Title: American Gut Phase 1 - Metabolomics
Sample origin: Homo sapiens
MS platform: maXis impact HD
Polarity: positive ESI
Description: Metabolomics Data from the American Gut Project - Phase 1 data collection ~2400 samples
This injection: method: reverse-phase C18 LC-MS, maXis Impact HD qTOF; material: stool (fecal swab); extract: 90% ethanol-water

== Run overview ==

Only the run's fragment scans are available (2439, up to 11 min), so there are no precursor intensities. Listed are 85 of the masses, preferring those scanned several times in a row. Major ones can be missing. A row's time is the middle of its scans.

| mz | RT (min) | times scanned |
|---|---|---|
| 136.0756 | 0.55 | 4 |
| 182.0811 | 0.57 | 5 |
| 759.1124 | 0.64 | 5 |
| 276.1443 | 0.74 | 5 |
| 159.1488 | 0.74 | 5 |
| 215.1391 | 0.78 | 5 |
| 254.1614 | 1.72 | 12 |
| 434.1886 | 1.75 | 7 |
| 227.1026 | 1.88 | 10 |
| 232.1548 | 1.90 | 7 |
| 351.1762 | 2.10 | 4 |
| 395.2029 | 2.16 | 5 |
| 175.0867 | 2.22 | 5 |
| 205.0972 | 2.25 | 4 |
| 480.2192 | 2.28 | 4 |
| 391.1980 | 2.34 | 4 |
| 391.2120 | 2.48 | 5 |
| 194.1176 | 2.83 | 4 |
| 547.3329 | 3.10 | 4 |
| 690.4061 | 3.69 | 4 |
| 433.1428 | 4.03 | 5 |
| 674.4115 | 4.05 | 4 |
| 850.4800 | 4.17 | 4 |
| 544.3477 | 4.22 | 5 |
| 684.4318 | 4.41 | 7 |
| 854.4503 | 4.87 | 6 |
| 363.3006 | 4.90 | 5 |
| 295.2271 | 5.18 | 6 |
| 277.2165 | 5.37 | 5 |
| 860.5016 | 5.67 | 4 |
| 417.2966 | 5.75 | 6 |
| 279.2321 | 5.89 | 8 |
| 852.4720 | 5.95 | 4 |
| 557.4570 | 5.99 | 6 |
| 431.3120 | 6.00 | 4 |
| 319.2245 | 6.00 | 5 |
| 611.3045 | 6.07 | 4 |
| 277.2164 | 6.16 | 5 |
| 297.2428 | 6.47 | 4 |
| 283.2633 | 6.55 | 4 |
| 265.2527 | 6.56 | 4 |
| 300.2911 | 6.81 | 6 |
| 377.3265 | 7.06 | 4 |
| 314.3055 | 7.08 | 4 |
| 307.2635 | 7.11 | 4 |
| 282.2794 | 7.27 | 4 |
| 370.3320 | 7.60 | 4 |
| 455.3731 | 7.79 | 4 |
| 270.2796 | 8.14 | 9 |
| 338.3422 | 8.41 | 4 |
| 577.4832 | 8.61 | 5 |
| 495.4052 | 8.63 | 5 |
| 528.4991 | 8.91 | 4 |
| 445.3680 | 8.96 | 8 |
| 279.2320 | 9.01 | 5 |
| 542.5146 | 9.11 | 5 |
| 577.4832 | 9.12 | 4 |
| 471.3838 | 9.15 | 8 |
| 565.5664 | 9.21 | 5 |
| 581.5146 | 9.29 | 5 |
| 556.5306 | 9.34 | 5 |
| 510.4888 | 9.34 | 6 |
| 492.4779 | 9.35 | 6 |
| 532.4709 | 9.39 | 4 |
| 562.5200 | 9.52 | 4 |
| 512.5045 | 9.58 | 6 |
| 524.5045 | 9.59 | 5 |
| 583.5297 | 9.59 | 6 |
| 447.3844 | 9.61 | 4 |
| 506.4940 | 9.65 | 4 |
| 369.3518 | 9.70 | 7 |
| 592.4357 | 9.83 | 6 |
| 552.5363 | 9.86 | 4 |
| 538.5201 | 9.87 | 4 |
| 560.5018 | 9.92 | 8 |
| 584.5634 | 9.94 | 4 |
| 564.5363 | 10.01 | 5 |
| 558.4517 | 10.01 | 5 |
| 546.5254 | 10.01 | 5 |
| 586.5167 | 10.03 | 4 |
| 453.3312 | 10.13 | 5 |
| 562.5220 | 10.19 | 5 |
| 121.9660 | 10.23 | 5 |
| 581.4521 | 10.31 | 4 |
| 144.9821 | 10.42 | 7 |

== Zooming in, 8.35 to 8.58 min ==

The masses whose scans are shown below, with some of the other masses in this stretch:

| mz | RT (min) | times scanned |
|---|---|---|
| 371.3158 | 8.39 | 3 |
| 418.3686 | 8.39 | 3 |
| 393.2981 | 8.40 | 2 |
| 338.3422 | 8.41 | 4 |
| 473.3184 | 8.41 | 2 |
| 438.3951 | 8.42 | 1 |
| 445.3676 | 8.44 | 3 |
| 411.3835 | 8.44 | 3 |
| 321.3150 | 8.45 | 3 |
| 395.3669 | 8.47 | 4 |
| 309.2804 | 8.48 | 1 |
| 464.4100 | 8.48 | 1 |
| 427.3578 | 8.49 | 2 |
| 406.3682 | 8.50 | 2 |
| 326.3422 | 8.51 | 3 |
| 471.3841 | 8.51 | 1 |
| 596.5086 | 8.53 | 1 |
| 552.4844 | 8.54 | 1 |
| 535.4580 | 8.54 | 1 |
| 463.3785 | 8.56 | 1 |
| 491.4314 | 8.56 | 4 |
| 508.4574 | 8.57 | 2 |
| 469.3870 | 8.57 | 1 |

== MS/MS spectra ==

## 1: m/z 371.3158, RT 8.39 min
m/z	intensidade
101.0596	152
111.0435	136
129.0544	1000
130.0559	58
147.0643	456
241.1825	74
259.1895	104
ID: Tentative: Di(2-ethylhexyl) adipate (C22H42O4, [M+H]+), CCCCC(CC)COC(=O)CCCCC(=O)OCC(CC)CCCC, or a close isomer.
Assigned peaks: 101.0596: C5H9O2+; 111.0435: C6H7O2+; 129.0544: C6H9O3+; 147.0643: C6H11O4+; 259.1895: C14H27O4+ (loss of C8H16)

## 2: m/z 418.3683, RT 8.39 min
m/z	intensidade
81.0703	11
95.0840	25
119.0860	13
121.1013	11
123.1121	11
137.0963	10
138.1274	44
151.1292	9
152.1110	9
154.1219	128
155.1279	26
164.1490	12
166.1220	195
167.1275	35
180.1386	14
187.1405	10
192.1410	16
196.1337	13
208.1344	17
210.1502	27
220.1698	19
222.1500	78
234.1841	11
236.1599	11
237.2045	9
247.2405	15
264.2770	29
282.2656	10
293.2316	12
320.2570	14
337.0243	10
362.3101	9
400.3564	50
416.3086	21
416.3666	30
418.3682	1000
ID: The ion is C27H48NO2+. Estimated probability 0.99.
Assigned peaks: 81.0703: C6H9+; 119.0860: C9H11+; 121.1013: C9H13+; 137.0963: C9H13O+; 138.1274: C9H16N+; 154.1219: C9H16NO+; 166.1220: C10H16NO+; 180.1386: C11H18NO+; 196.1337: C11H18NO2+; 220.1698: C14H22NO+ (loss of C13H26O); 234.1841: C15H24NO+ (loss of C12H24O); 247.2405: C18H31+ (loss of C9H17NO2); 320.2570: C20H34NO2+ (loss of C7H14); 400.3564: C27H46NO+ (loss of H2O); 418.3682: precursor

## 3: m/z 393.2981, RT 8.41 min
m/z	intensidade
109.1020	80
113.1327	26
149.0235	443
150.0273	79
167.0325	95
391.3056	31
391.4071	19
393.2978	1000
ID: Elutes with scan 1, and the two masses fit one molecule, C22H42O4, as [M+H]+ there and [M+Na]+ here. From this scan alone: Tentative composition C24H41O4+. This scan alone may not settle the call. Estimated probability 0.69.
Chance of each structure for C24H40O4 [M+H]+: Muqubilin, CC(=CCCC1(C)CCC(C(C)C(=O)O)OO1)CCC1=C(C)CCCC1(C)C 0.23; C=C1CCCC2C1(C)CCC(C)C2(C)CCC1(C)CCC(C(C)C(=O)O)OO1 0.10; diacarperoxide D, CC1=C(CCC2(C)CCC(C(C)C(=O)O)OO2)C2(C)CCCC(C)(C)C2CC1 0.03; not listed 0.64
Assigned peaks: 109.1020: C8H13+; 113.1327: C8H17+; 149.0235: C8H5O3+; 393.2978: precursor

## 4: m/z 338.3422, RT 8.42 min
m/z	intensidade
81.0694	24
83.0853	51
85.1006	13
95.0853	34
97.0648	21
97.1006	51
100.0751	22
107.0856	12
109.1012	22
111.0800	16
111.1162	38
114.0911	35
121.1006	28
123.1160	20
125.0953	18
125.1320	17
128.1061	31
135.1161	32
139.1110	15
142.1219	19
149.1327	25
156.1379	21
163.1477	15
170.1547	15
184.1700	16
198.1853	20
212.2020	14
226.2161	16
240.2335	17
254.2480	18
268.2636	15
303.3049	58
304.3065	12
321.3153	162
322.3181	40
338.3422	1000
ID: Lipid FA 22:1 amide (C22H43NO, [M+H]+), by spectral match.
Assigned peaks: 81.0694: C6H9+; 83.0853: C6H11+; 85.1006: C6H13+; 95.0853: C7H11+; 97.0648: C6H9O+; 97.1006: C7H13+; 100.0751: C5H10NO+; 107.0856: C8H11+; 109.1012: C8H13+; 111.0800: C7H11O+; 111.1162: C8H15+; 114.0911: C6H12NO+; 121.1006: C9H13+; 123.1160: C9H15+; 125.0953: C8H13O+; 125.1320: C9H17+; 128.1061: C7H14NO+; 135.1161: C10H15+; 139.1110: C9H15O+ (loss of C13H29N); 142.1219: C8H16NO+ (loss of C14H28); 149.1327: C11H17+; 156.1379: C9H18NO+ (loss of C13H26); 163.1477: C12H19+; 184.1700: C11H22NO+ (loss of C11H22); 198.1853: C12H24NO+ (loss of C10H20); 226.2161: C14H28NO+ (loss of C8H16); 254.2480: C16H32NO+ (loss of C6H12); 268.2636: C17H34NO+ (loss of C5H10); 303.3049: C22H39+ (loss of H2O + NH3); 321.3153: C22H41O+ (loss of NH3); 338.3422: precursor

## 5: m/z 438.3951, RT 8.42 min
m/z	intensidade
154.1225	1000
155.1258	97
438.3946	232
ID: Ion C27H52NO3+, likely [M+H]+ of C27H51NO3; structure open. Estimated probability 0.99. Class: Carboxylic acids and derivatives.
Chance of each structure for C27H51NO3 [M+H]+: CCCCCCCCCCCCCCCCCC(=O)NCC1(CC(=O)O)CCCCC1 (in silico) 0.23; not listed 0.77
Assigned peaks: 154.1225: C9H16NO+; 438.3946: precursor

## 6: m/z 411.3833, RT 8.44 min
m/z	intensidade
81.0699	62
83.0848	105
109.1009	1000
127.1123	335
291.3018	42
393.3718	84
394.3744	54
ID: Ion C26H51O3+, likely [M+H]+ of C26H50O3; structure open. This scan alone may not settle the call. Estimated probability 0.71.
Chance of each structure for C26H50O3 [M+H]+: 4-(oxolan-2-yl)butan-2-yl octadecanoate, CCCCCCCCCCCCCCCCCC(=O)OC(C)CCC1CCCO1 0.12; octyl (Z,12R)-12-hydroxyoctadec-9-enoate, CCCCCCCCOC(=O)CCCCCCCC=CCC(O)CCCCCC 0.04; not listed 0.84
Assigned peaks: 81.0699: C6H9+; 83.0848: C6H11+; 109.1009: C8H13+; 127.1123: C8H15O+; 393.3718: C26H49O2+ (loss of H2O)

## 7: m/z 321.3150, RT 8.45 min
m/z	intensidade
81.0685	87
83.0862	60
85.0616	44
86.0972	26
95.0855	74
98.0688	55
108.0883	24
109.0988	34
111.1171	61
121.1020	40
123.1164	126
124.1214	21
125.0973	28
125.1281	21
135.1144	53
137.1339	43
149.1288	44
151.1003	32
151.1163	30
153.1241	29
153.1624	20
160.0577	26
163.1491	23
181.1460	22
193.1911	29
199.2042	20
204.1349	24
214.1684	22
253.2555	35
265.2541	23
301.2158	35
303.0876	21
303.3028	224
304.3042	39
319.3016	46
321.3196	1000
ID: Elutes with scan 4, and together they fit one molecule, C22H43NO, as [M+H]+ there and [M+H-NH3]+ here. From this scan alone: Neutral losses: H2O to 303.3028. Low-mass fragments fit 123.1164 C9H15+, 111.1171 C8H15+, 95.0855 C7H11+.

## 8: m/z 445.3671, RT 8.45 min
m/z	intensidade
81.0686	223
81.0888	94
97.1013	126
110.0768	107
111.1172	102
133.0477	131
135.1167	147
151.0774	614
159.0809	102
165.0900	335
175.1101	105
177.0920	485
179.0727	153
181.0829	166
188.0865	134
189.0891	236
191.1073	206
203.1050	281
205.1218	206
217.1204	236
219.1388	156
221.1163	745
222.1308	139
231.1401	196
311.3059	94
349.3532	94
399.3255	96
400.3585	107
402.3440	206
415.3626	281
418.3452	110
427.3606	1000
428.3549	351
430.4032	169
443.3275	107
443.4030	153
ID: Tentative composition C29H49O3+.

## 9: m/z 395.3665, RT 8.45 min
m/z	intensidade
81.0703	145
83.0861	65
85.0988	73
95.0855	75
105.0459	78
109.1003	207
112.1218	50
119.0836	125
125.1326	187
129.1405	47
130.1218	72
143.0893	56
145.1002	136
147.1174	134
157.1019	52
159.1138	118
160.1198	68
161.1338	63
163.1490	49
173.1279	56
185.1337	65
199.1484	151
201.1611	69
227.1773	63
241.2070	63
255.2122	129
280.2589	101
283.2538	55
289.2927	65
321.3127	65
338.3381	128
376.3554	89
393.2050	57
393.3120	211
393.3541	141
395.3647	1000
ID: Tentative composition C29H47+. This scan alone may not settle the call.

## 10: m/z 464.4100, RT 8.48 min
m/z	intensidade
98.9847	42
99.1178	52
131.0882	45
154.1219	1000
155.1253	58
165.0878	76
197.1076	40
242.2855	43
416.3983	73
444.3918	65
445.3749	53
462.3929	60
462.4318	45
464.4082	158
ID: The ion is C29H54NO3+. Estimated probability 0.90.
Assigned peaks: 154.1219: C9H16NO+; 464.4082: precursor

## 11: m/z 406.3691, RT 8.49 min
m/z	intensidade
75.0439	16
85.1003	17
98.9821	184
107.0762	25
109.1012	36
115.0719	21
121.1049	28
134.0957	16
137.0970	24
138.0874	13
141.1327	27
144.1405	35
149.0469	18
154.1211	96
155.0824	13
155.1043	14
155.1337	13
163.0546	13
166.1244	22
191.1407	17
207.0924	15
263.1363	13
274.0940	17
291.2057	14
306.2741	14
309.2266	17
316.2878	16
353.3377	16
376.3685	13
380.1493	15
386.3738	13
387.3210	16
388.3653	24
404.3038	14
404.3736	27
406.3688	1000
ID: Tentative composition C26H48NO2+. This scan alone may not settle the call.

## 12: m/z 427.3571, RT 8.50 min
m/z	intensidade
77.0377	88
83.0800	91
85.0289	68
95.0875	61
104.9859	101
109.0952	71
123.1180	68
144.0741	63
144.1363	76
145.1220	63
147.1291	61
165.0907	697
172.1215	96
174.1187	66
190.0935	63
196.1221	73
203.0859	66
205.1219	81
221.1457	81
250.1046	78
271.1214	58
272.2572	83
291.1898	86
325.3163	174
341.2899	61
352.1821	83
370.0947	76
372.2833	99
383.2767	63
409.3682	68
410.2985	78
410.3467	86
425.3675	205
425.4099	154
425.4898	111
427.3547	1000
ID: Ion C29H47O2+, likely [M+H]+ of C29H46O2; structure open.

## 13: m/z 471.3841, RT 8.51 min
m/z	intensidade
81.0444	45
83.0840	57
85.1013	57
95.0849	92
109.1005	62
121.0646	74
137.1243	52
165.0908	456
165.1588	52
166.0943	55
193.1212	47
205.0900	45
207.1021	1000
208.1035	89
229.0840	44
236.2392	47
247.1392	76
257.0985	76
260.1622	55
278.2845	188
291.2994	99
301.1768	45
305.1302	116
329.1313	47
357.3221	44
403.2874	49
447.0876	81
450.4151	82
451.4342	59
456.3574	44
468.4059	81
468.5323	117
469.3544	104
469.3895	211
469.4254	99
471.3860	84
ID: Ion C31H51O3+, likely [M+H]+ of C31H50O3; structure open. Estimated probability 0.79.
Chance of each structure for C31H50O3 [M+H]+: C=C(C)CCCC(C)CCCC(C)CCCC1(C)CCc2c(C)c(OC(C)=O)c(C)c(C)c2O1 0.19; CC(=O)Oc1c(C)c(C)c2c(c1C)CCC(C)(CCCC(C)CCCC(C)CCC=C(C)C)O2 0.05; not listed 0.76
Assigned peaks: 85.1013: C6H13+; 95.0849: C7H11+; 109.1005: C8H13+; 121.0646: C8H9O+; 165.0908: C10H13O2+; 193.1212: C12H17O2+; 207.1021: C12H15O3+; 471.3860: precursor

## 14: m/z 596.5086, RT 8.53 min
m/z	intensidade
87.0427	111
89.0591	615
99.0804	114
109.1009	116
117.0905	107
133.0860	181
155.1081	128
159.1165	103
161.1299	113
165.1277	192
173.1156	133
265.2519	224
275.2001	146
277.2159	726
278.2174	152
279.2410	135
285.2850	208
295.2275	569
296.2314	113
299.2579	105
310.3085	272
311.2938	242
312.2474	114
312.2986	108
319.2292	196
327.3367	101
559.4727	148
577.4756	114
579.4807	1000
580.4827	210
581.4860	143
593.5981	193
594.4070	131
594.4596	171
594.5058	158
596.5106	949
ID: Tentative composition C32H70NO8+. This scan alone may not settle the call. Estimated probability 0.71.
Chance of each structure for C32H66O8 [M+NH4]+: CCCCCCCCCCCCCCCCCCOCCOCCOCCOCCOCCOCCOCCO 0.20; not listed 0.80
Assigned peaks: 99.0804: C6H11O+; 109.1009: C8H13+; 117.0905: C6H13O2+; 159.1165: C12H15+; 165.1277: C11H17O+; 265.2519: C18H33O+; 275.2001: C18H27O2+; 277.2159: C18H29O2+; 299.2579: C18H35O3+; 311.2938: C20H39O2+; 579.4807: C32H67O8+ (loss of NH3)

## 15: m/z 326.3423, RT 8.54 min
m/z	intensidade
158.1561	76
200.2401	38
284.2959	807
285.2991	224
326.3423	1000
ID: The ion is C21H44NO+. This scan alone may not settle the call.

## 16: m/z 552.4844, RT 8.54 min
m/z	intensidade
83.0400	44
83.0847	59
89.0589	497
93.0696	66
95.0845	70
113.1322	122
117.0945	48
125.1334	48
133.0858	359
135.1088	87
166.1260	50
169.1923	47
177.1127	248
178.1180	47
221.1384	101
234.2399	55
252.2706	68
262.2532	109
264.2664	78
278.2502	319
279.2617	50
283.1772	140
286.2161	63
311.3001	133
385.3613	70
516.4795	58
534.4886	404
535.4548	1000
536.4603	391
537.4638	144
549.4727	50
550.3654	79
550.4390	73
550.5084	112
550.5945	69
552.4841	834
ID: Tentative composition C30H66NO7+. This scan alone may not settle the call. Estimated probability 0.73.
Chance of each structure for C30H62O7 [M+NH4]+: CCCCCCCCCCCCCCCCCCOCCOCCOCCOCCOCCOCCO 0.24; CCCCCCCCCCOCCOCCOCCOCCOCCOCCOCCCCCCCC 0.05; not listed 0.71
Assigned peaks: 83.0847: C6H11+; 93.0696: C7H9+; 95.0845: C7H11+; 113.1322: C8H17+; 262.2532: C18H32N+; 535.4548: C30H63O7+ (loss of NH3); 552.4841: precursor

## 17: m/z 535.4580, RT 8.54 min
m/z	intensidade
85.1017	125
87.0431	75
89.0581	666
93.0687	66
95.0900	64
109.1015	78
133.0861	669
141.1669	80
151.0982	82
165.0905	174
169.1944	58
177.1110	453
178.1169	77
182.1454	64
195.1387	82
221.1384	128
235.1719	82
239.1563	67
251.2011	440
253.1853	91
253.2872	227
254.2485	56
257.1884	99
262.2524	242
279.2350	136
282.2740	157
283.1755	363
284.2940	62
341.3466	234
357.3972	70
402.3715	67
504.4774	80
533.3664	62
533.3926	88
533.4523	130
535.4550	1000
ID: Tentative composition C30H63O7+. This scan alone may not settle the call.

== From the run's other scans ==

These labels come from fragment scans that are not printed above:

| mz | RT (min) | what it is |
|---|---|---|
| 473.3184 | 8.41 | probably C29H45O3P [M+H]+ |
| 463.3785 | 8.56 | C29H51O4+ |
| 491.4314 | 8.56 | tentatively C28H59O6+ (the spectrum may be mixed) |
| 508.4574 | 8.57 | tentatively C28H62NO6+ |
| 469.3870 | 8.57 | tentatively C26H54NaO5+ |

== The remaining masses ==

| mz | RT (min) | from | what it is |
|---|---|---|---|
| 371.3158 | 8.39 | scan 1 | tentatively Di(2-ethylhexyl) adipate or an isomer, C22H42O4 [M+H]+, usually a lab contaminant |
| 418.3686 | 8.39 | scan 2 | C27H48NO2+ |
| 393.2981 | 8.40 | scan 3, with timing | tentatively C24H41O4+, though it may just be [M+Na]+ of the molecule that gives 371.3158 (tentatively Di(2-ethylhexyl) adipate or an isomer), usually a lab contaminant |
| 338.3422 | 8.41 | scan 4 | putatively FA 22:1 amide, C22H43NO [M+H]+, usually a lab contaminant |
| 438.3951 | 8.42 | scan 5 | probably C27H51NO3 [M+H]+ |
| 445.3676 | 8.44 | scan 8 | tentatively C29H49O3+ |
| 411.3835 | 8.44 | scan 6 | probably C26H50O3 [M+H]+ |
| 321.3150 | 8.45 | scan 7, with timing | probably [M+H-NH3]+ of the molecule that gives 338.3422 (putatively FA 22:1 amide), usually a lab contaminant |
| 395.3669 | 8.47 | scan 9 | tentatively C29H47+ |
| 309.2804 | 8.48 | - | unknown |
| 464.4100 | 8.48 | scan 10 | C29H54NO3+ |
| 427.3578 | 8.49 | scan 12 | probably C29H46O2 [M+H]+ |
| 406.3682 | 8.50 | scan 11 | tentatively C26H48NO2+ |
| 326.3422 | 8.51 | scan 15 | probably C21H44NO+ |
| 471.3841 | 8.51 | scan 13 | probably C31H50O3 [M+H]+ |
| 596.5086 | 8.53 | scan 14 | tentatively C32H70NO8+ |
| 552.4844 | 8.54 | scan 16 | tentatively C30H66NO7+ |
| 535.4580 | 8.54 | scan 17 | tentatively C30H63O7+ |

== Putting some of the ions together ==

- At 8.41 min, 2 masses probably come from one molecule, putatively FA 22:1 amide (C22H43NO), usually a lab contaminant: 338.3422 [M+H]+ and 321.3150 [M+H-NH3]+.